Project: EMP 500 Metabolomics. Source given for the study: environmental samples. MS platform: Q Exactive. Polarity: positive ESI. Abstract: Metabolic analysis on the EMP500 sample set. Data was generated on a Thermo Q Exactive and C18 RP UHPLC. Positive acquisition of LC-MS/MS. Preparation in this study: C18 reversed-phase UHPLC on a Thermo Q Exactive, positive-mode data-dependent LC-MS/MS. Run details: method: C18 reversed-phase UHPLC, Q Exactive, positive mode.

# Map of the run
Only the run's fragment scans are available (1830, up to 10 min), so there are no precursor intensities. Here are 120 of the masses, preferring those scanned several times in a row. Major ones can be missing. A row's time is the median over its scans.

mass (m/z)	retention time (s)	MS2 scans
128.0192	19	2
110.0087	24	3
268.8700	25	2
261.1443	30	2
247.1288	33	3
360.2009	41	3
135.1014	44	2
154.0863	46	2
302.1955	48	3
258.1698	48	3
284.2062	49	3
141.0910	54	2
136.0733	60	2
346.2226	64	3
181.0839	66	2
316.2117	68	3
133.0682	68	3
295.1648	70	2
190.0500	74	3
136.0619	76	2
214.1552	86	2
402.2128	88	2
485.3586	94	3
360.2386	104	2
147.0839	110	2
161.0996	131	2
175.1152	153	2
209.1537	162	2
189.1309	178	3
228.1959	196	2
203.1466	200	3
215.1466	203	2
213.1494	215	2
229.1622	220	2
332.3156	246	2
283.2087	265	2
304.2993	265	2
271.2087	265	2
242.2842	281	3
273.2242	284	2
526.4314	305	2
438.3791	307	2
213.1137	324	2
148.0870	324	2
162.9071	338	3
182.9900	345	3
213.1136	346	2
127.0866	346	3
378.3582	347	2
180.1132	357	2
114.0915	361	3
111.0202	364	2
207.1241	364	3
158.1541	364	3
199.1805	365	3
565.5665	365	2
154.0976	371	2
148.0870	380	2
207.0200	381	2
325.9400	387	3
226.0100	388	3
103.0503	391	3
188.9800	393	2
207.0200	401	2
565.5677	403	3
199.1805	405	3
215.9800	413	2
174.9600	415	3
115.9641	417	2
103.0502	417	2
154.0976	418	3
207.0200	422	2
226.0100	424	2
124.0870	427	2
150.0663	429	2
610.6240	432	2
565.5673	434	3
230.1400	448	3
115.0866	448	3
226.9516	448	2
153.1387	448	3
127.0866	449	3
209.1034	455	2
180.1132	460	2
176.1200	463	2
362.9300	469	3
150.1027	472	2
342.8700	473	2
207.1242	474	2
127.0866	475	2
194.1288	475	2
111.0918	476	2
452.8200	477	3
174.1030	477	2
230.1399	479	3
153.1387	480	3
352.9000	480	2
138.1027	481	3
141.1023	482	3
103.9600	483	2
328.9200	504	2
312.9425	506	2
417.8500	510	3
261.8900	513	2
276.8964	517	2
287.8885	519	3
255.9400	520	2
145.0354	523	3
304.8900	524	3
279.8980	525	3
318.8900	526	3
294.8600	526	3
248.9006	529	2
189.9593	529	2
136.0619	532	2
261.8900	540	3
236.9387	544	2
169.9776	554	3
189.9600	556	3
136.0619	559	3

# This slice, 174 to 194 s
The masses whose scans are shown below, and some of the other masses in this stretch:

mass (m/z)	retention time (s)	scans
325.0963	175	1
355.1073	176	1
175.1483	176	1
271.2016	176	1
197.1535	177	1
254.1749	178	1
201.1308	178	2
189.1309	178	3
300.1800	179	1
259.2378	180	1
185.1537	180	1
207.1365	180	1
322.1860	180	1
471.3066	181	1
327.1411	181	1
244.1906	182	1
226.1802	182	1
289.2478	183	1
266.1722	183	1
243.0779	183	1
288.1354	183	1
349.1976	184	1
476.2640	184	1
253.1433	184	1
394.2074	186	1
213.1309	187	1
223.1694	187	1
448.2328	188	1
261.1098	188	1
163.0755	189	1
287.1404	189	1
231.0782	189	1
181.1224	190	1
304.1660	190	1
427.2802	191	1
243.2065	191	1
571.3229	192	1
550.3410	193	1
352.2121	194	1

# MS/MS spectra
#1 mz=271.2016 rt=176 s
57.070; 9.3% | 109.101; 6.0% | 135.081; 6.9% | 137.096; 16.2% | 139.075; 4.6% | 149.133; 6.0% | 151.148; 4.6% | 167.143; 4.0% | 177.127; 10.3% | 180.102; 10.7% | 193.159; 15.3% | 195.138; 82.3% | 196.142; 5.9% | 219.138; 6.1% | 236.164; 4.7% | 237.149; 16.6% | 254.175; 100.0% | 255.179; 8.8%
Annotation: Ion C14H27N2O3+, likely [M+NH4]+ of C14H23NO3; structure open.
Annotated peaks:
  57.070 C4H9+
  109.101 C8H13+
  135.081 C9H11O+
  137.096 C9H13O+
  139.075 C8H11O2+
  149.133 C11H17+
  151.148 C11H19+
  167.143 C11H19O+
  177.127 C12H17O+
  193.159 C13H21O+
  195.138 C12H19O2+
  236.164 C14H22NO2+
  254.175 C14H24NO3+

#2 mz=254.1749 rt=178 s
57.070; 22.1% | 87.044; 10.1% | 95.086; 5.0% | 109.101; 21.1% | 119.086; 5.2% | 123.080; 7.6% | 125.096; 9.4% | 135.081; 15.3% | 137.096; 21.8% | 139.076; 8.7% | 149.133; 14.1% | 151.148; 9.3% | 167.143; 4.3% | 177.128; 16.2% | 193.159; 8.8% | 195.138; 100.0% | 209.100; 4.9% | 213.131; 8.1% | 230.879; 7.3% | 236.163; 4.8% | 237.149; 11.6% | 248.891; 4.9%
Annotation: Comes out with scan 1, and together they fit one molecule, C14H23NO3, as [M+NH4]+ there and [M+H]+ here. So this ion is probably C14H24NO3+.
Annotated peaks:
  57.070 C4H9+
  87.044 C4H7O2+
  95.086 C7H11+
  109.101 C8H13+
  119.086 C9H11+
  123.080 C8H11O+
  125.096 C8H13O+
  135.081 C9H11O+
  137.096 C9H13O+
  139.076 C8H11O2+
  149.133 C11H17+
  151.148 C11H19+
  167.143 C11H19O+
  177.128 C12H17O+
  193.159 C13H21O+
  195.138 C12H19O2+
  237.149 C14H21O3+

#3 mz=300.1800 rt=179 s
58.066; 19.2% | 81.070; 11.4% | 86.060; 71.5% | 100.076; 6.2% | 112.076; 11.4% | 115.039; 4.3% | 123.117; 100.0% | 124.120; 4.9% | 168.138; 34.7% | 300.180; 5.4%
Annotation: Composition C15H26NO5+; not identified further.
Annotated peaks:
  58.066 C3H8N+
  81.070 C6H9+
  86.060 C4H8NO+
  100.076 C5H10NO+
  112.076 C6H10NO+
  115.039 C5H7O3+
  123.117 C9H15+
  168.138 C10H18NO+
  300.180 precursor

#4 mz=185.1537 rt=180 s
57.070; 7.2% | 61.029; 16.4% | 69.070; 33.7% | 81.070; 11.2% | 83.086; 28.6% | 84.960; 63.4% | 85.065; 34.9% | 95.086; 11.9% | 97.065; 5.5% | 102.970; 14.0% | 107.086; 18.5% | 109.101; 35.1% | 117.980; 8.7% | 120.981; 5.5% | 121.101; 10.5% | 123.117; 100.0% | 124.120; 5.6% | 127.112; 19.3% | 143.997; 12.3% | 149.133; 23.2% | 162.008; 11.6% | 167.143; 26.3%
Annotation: Ion C11H21O2+, likely [M+H]+ of C11H20O2; structure open.
Annotated peaks:
  57.070 C4H9+
  61.029 C2H5O2+
  69.070 C5H9+
  81.070 C6H9+
  83.086 C6H11+
  85.065 C5H9O+
  95.086 C7H11+
  97.065 C6H9O+
  107.086 C8H11+
  109.101 C8H13+
  121.101 C9H13+
  123.117 C9H15+
  127.112 C8H15O+
  149.133 C11H17+
  167.143 C11H19O+
Structure candidates for C11H20O2 [M+H]+, most likely first:
  undecane-2,9-dione, CCC(=O)CCCCCCC(C)=O: 0.10
  CCC(=O)C1(C)CC(O)CC1(C)C: 0.04
  other: 0.86

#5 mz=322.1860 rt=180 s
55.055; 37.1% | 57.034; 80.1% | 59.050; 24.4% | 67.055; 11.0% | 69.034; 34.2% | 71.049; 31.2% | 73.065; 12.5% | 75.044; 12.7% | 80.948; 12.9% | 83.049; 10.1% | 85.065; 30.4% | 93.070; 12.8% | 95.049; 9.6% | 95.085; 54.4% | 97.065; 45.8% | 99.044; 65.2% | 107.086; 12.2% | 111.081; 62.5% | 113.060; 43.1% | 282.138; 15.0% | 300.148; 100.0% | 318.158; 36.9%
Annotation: Ion C14H28NO7+, likely [M+NH4]+ of C14H24O7; structure open.
Annotated peaks:
  55.055 C4H7+
  57.034 C3H5O+
  59.050 C3H7O+
  67.055 C5H7+
  69.034 C4H5O+
  71.049 C4H7O+
  73.065 C4H9O+
  75.044 C3H7O2+
  83.049 C5H7O+
  85.065 C5H9O+
  93.070 C7H9+
  95.049 C6H7O+
  95.085 C7H11+
  97.065 C6H9O+
  99.044 C5H7O2+
  107.086 C8H11+
  111.081 C7H11O+
  113.060 C6H9O2+

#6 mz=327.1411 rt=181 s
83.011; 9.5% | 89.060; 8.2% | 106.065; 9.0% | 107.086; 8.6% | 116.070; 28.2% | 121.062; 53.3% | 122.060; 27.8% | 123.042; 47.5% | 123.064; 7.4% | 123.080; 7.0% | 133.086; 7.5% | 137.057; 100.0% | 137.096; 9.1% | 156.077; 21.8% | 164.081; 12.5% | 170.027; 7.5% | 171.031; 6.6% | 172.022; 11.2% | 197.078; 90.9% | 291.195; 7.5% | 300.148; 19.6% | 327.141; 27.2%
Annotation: Elutes with scan 5, and together they fit one molecule, C14H24O7, as [M+NH4]+ there and [M+Na]+ here. The ion is then C14H24NaO7+.
Annotated peaks:
  83.011 C2H4NaO2+
  89.060 C4H9O2+
  107.086 C8H11+
  121.062 C6H10NaO+
  123.042 C5H8NaO2+
  123.080 C8H11O+
  133.086 C6H13O3+
  137.057 C6H10NaO2+
  137.096 C9H13O+
  197.078 C8H14NaO4+
  327.141 precursor
Structure candidates for C14H24O7 [M+Na]+, most likely first:
  CCOC(=O)CC(C)OC(=O)CC(C)OC(=O)CC(C)O: 0.19
  6-[4-(4-hydroxybutanoyloxy)butanoyloxy]hexanoic acid, O=C(O)CCCCCOC(=O)CCCOC(=O)CCCO: 0.03
  other: 0.78

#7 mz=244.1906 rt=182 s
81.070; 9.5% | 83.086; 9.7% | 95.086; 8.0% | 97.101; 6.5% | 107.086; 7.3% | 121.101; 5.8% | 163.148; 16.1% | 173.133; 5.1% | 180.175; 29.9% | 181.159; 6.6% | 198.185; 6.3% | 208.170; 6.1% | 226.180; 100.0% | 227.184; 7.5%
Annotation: Ion C13H26NO3+, likely [M+H]+ of C13H25NO3; structure open.
Annotated peaks:
  81.070 C6H9+
  83.086 C6H11+
  95.086 C7H11+
  97.101 C7H13+
  107.086 C8H11+
  121.101 C9H13+
  163.148 C12H19+
  173.133 C13H17+
  180.175 C12H22N+
  181.159 C12H21O+
  198.185 C12H24NO+
  208.170 C13H22NO+
  226.180 C13H24NO2+
Structure candidates for C13H25NO3 [M+H]+, most likely first:
  13-amino-13-oxotridecanoic acid, NC(=O)CCCCCCCCCCCC(=O)O (in silico): 0.21
  other: 0.79

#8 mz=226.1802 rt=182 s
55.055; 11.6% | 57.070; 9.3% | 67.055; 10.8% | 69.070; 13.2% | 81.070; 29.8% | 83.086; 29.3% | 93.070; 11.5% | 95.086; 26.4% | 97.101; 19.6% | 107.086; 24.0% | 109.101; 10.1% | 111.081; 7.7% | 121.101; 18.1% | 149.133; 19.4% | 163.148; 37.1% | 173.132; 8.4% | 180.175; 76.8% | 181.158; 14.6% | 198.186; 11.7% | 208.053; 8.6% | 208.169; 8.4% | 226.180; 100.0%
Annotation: Comes out with scan 7, and the two masses fit one molecule, C13H25NO3, as [M+H]+ there and [M+H-H2O]+ here. So this ion is probably C13H24NO2+.
Annotated peaks:
  55.055 C4H7+
  57.070 C4H9+
  67.055 C5H7+
  69.070 C5H9+
  81.070 C6H9+
  83.086 C6H11+
  93.070 C7H9+
  95.086 C7H11+
  97.101 C7H13+
  107.086 C8H11+
  109.101 C8H13+
  111.081 C7H11O+
  121.101 C9H13+
  163.148 C12H19+
  180.175 C12H22N+
  181.158 C12H21O+
  226.180 precursor

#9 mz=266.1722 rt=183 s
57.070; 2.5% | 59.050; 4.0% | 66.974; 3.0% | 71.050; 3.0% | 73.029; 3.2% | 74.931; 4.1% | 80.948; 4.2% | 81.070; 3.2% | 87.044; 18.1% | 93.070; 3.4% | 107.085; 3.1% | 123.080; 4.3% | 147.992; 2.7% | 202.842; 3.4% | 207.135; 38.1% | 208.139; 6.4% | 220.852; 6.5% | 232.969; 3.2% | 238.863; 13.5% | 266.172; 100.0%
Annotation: Comes out with scan 7, and together they fit one molecule, C13H25NO3, as [M+H]+ there and [M+Na]+ here. That would make the ion C13H25NNaO3+.
Annotated peaks:
  57.070 C4H9+
  59.050 C3H7O+
  71.050 C4H7O+
  73.029 C3H5O2+
  81.070 C6H9+
  87.044 C4H7O2+
  93.070 C7H9+
  107.085 C8H11+
  123.080 C8H11O+
  207.135 C11H20NaO2+
  266.172 precursor

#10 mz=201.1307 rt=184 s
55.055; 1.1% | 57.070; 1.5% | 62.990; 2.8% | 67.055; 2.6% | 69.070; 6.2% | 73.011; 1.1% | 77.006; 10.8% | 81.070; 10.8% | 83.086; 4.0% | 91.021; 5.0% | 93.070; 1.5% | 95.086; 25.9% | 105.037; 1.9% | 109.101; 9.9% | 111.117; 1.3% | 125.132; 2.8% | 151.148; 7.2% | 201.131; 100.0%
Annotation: Composition C11H21OS+; not identified further.
Annotated peaks:
  55.055 C4H7+
  57.070 C4H9+
  62.990 CH3OS+
  67.055 C5H7+
  69.070 C5H9+
  73.011 C3H5S+
  77.006 C2H5OS+
  81.070 C6H9+
  83.086 C6H11+
  91.021 C3H7OS+
  93.070 C7H9+
  95.086 C7H11+
  105.037 C4H9OS+
  109.101 C8H13+
  111.117 C8H15+
  125.132 C9H17+
  151.148 C11H19+
  201.131 precursor

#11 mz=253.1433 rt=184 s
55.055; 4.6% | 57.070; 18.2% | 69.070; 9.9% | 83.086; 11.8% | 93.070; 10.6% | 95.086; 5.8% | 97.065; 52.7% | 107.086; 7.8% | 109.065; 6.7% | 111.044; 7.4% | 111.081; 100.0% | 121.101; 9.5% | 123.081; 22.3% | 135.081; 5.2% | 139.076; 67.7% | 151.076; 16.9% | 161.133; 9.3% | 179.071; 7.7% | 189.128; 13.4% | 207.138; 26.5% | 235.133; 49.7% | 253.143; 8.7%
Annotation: Ion C14H21O4+, likely [M+H]+ of C14H20O4; structure open.
Annotated peaks:
  55.055 C4H7+
  57.070 C4H9+
  69.070 C5H9+
  83.086 C6H11+
  93.070 C7H9+
  95.086 C7H11+
  97.065 C6H9O+
  107.086 C8H11+
  109.065 C7H9O+
  111.044 C6H7O2+
  111.081 C7H11O+
  121.101 C9H13+
  123.081 C8H11O+
  135.081 C9H11O+
  139.076 C8H11O2+
  151.076 C9H11O2+
  161.133 C12H17+
  179.071 C10H11O3+
  189.128 C13H17O+
  207.138 C13H19O2+
  235.133 C14H19O3+
  253.143 precursor

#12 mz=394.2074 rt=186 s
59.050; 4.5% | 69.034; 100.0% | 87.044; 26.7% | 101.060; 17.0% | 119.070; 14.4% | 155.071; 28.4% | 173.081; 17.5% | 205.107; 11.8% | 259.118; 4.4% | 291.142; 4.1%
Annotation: Ion C17H32NO9+, likely [M+NH4]+ of C17H28O9; structure open. Likely class: Carboxylic acids and derivatives.
Annotated peaks:
  59.050 C3H7O+
  69.034 C4H5O+
  87.044 C4H7O2+
  101.060 C5H9O2+
  119.070 C5H11O3+
  155.071 C8H11O3+
  173.081 C8H13O4+
  205.107 C9H17O5+
  259.118 C12H19O6+
Structure candidates for C17H28O9 [M+NH4]+, most likely first:
  COC(=O)CC(C)OC(=O)CC(C)OC(=O)CC(C)OC(=O)CC(C)O (in silico): 0.18
  other: 0.82

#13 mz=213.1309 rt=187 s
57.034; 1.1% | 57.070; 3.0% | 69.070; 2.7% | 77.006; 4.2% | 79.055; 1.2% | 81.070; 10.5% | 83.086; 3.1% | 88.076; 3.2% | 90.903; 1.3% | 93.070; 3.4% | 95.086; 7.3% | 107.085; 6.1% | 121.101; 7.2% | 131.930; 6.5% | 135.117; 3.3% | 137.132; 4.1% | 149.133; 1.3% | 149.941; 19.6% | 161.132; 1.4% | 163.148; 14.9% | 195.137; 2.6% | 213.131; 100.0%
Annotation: Ion C12H21OS+, likely [M+H]+ of C12H20OS; structure open. This scan alone may not settle the call.
Annotated peaks:
  57.034 C3H5O+
  57.070 C4H9+
  69.070 C5H9+
  77.006 C2H5OS+
  79.055 C6H7+
  81.070 C6H9+
  83.086 C6H11+
  93.070 C7H9+
  95.086 C7H11+
  107.085 C8H11+
  121.101 C9H13+
  135.117 C10H15+
  137.132 C10H17+
  149.133 C11H17+
  161.132 C12H17+
  163.148 C12H19+
  213.131 precursor

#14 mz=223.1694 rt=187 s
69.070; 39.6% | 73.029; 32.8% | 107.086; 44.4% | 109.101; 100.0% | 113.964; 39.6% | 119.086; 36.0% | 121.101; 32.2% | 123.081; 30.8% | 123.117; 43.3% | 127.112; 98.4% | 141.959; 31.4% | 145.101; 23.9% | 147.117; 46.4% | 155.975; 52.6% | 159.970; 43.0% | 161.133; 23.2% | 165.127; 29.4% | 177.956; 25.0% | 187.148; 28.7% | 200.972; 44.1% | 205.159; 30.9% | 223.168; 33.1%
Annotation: Ion C14H23O2+, likely [M+H]+ of C14H22O2; structure open.
Annotated peaks:
  69.070 C5H9+
  73.029 C3H5O2+
  107.086 C8H11+
  109.101 C8H13+
  119.086 C9H11+
  121.101 C9H13+
  123.081 C8H11O+
  123.117 C9H15+
  127.112 C8H15O+
  145.101 C11H13+
  147.117 C11H15+
  161.133 C12H17+
  165.127 C11H17O+
  187.148 C14H19+
  205.159 C14H21O+
  223.168 precursor

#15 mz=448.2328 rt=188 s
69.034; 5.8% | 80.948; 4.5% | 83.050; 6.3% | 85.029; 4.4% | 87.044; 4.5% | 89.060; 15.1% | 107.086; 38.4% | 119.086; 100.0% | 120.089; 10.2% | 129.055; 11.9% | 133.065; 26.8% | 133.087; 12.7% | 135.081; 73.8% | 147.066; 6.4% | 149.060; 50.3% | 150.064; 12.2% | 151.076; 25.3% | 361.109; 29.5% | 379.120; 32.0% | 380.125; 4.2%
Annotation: Ion formula probably C24H34NO7+.
Annotated peaks:
  69.034 C4H5O+
  83.050 C5H7O+
  85.029 C4H5O2+
  87.044 C4H7O2+
  107.086 C8H11+
  119.086 C9H11+
  129.055 C6H9O3+
  133.065 C9H9O+
  135.081 C9H11O+
  147.066 C6H11O4+
  149.060 C9H9O2+
  151.076 C9H11O2+

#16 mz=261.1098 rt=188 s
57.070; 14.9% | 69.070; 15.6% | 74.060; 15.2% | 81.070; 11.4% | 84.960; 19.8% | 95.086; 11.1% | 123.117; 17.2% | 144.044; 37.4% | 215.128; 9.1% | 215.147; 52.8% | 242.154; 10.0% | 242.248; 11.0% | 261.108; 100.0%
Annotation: By mass alone: 123.117 C9H15+, 95.086 C7H11+, 81.070 C6H9+, 74.060 C3H8NO+, 69.070 C5H9+, 57.070 C4H9+. No formula scored well. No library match.

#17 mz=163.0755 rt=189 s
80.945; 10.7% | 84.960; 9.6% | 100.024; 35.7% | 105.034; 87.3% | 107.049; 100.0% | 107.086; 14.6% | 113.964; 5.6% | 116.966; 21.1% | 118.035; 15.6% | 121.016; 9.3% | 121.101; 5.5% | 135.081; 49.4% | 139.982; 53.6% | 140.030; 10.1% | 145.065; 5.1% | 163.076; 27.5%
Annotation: Composition C10H11O2+; not identified further. This scan alone may not settle the call.
Annotated peaks:
  105.034 C7H5O+
  107.049 C7H7O+
  107.086 C8H11+
  135.081 C9H11O+
  145.065 C10H9O+
  163.076 precursor

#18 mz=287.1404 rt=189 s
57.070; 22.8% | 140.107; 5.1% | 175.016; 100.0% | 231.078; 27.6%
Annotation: Ion C14H24O4P+, likely [M+H]+ of C14H23O4P; structure open.
Annotated peaks:
  57.070 C4H9+
  175.016 C6H8O4P+
  231.078 C10H16O4P+

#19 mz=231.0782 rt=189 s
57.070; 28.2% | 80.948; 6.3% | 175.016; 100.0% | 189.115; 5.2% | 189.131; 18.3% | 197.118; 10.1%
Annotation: Ion C10H16O4P+, likely [M+H]+ of C10H15O4P; structure open.
Annotated peaks:
  57.070 C4H9+
  175.016 C6H8O4P+
Structure candidates for C10H15O4P [M+H]+, most likely first:
  (4-tert-butylphenyl) dihydrogen phosphate, CC(C)(C)c1ccc(OP(=O)(O)O)cc1: 0.10
  other: 0.90

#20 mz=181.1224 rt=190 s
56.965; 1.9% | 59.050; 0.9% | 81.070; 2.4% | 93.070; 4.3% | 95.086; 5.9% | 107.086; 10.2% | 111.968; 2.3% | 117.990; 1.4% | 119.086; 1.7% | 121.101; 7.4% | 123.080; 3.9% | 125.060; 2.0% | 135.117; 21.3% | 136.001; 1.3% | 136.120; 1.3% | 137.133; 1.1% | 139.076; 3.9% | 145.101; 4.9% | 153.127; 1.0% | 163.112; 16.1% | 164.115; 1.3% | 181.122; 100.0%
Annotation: C11H16O2, seen as [M+H]+. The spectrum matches Dihydroactinidiolide, C1CC(C)(C)C2=CC(=O)OC2(C)C1 (MSI level 2). Class: Organoheterocyclic compounds / Benzofurans.
Annotated peaks:
  59.050 C3H7O+
  81.070 C6H9+
  93.070 C7H9+
  95.086 C7H11+
  107.086 C8H11+
  119.086 C9H11+
  121.101 C9H13+
  123.080 C8H11O+
  125.060 C7H9O2+
  135.117 C10H15+
  137.133 C10H17+
  139.076 C8H11O2+
  145.101 C11H13+
  153.127 C10H17O+
  163.112 C11H15O+
  181.122 precursor

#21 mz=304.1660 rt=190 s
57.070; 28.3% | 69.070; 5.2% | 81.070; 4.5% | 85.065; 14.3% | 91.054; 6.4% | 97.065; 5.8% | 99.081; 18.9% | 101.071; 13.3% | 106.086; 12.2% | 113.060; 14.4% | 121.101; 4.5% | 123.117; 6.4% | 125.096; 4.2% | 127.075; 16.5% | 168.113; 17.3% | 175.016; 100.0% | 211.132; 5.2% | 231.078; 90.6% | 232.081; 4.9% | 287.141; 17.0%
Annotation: Appears at about the same time as scan 18, and the two masses fit one molecule, C14H23O4P, as [M+H]+ there and [M+NH4]+ here. That would make the ion C14H27NO4P+.
Annotated peaks:
  57.070 C4H9+
  69.070 C5H9+
  81.070 C6H9+
  85.065 C5H9O+
  91.054 C7H7+
  97.065 C6H9O+
  99.081 C6H11O+
  121.101 C9H13+
  123.117 C9H15+
  125.096 C8H13O+
  175.016 C6H8O4P+
  231.078 C10H16O4P+
  287.141 C14H24O4P+
Structure candidates for C14H23O4P [M+NH4]+, most likely first:
  dibutyl phenyl phosphate, CCCCOP(=O)(OCCCC)Oc1ccccc1: 0.10
  (2,4-ditert-butylphenyl) dihydrogen phosphate, CC(C)(C)c1ccc(OP(=O)(O)O)c(C(C)(C)C)c1: 0.09
  (3,5-ditert-butylphenyl) dihydrogen phosphate, CC(C)(C)c1cc(OP(=O)(O)O)cc(C(C)(C)C)c1: 0.05
  other: 0.76

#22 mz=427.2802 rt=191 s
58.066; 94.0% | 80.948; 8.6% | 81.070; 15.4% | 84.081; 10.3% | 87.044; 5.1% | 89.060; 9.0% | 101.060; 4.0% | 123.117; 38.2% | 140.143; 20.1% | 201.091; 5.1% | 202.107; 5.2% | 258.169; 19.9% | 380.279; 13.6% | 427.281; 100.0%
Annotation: Ion C22H39N2O6+, likely [M+H]+ of C22H38N2O6; structure open.
Annotated peaks:
  58.066 C3H8N+
  81.070 C6H9+
  84.081 C5H10N+
  87.044 C4H7O2+
  101.060 C5H9O2+
  123.117 C9H15+
  140.143 C9H18N+
  201.091 C13H13O2+
  202.107 C9H16NO4+
  258.169 C13H24NO4+
  427.281 precursor

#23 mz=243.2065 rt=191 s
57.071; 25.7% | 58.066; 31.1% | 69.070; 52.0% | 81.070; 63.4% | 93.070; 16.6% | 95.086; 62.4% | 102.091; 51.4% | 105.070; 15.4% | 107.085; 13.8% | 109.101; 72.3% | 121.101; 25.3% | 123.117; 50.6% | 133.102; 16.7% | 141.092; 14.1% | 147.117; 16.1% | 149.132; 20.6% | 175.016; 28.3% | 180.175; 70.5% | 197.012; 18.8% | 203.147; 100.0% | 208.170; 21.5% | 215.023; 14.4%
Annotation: Ion C13H27N2O2+, likely [M+H]+ of C13H26N2O2; structure open. Likely class: Fatty Acyls. This scan alone may not settle the call.
Annotated peaks:
  57.071 C4H9+
  58.066 C3H8N+
  69.070 C5H9+
  81.070 C6H9+
  93.070 C7H9+
  95.086 C7H11+
  102.091 C5H12NO+
  105.070 C8H9+
  107.085 C8H11+
  109.101 C8H13+
  121.101 C9H13+
  123.117 C9H15+
  133.102 C10H13+
  141.092 C8H13O2+
  147.117 C11H15+
  149.132 C11H17+
  180.175 C12H22N+
  208.170 C13H22NO+
Structure candidates for C13H26N2O2 [M+H]+, most likely first:
  tridecanediamide, NC(=O)CCCCCCCCCCCC(N)=O: 0.35
  other: 0.65

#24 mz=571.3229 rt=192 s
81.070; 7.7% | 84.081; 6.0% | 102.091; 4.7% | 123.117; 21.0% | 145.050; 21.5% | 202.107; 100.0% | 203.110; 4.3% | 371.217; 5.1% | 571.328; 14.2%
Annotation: Formula candidates: C28H47N2O10+, score 0.60. If C28H47N2O10+: assigned ions: 371.217 C18H31N2O6+, 202.107 C9H16NO4+, 145.050 C6H9O4+, 123.117 C9H15+, 102.091 C5H12NO+, 84.081 C5H10N+, 81.070 C6H9+. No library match.

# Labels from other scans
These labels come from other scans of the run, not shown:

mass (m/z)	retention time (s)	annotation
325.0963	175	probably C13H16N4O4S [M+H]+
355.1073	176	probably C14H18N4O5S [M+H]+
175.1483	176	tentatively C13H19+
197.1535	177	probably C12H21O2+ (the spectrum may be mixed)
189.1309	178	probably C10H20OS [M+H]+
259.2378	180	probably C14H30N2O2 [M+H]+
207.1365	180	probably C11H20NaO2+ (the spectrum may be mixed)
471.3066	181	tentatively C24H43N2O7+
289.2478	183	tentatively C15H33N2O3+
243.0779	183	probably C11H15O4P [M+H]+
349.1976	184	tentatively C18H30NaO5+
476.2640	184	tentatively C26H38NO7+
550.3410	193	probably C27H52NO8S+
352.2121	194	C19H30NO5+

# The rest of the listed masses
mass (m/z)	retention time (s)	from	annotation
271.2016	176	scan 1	probably C14H23NO3 [M+NH4]+
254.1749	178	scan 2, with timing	probably [M+H]+ of the molecule that gives 271.2016 (C14H23NO3)
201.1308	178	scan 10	C11H21OS+
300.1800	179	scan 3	C15H26NO5+
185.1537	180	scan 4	probably C11H20O2 [M+H]+
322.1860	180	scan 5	probably C14H24O7 [M+NH4]+
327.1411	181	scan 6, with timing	probably [M+Na]+ of the molecule that gives 322.1860 (C14H24O7)
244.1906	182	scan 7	probably C13H25NO3 [M+H]+
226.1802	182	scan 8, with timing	probably [M+H-H2O]+ of the molecule that gives 244.1906 (C13H25NO3)
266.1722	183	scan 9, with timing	probably [M+Na]+ of the molecule that gives 244.1906 (C13H25NO3)
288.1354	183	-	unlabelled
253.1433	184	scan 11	probably C14H20O4 [M+H]+
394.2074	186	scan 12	probably C17H28O9 [M+NH4]+
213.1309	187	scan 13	probably C12H20OS [M+H]+
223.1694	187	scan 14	probably C14H22O2 [M+H]+
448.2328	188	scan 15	tentatively C24H34NO7+
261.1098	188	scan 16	unlabelled
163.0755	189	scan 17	probably C10H11O2+
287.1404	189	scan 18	probably C14H23O4P [M+H]+
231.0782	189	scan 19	probably C10H15O4P [M+H]+
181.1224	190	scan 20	putatively Dihydroactinidiolide, C11H16O2 [M+H]+
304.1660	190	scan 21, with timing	probably [M+NH4]+ of the molecule that gives 287.1404 (C14H23O4P)
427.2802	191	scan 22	probably C22H38N2O6 [M+H]+
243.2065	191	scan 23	probably C13H26N2O2 [M+H]+
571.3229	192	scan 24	unlabelled

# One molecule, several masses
- At 176 s, 2 masses probably come from one molecule, C14H23NO3: 271.2016 [M+NH4]+ and 254.1749 [M+H]+.
- At 180 s, 2 masses probably come from one molecule, C14H24O7: 322.1860 [M+NH4]+ and 327.1411 [M+Na]+.
- At 182 s, 3 masses probably come from one molecule, C13H25NO3: 244.1906 [M+H]+, 266.1722 [M+Na]+ and 226.1802 [M+H-H2O]+.
- At 189 s, 2 masses probably come from one molecule, C14H23O4P: 287.1404 [M+H]+ and 304.1660 [M+NH4]+.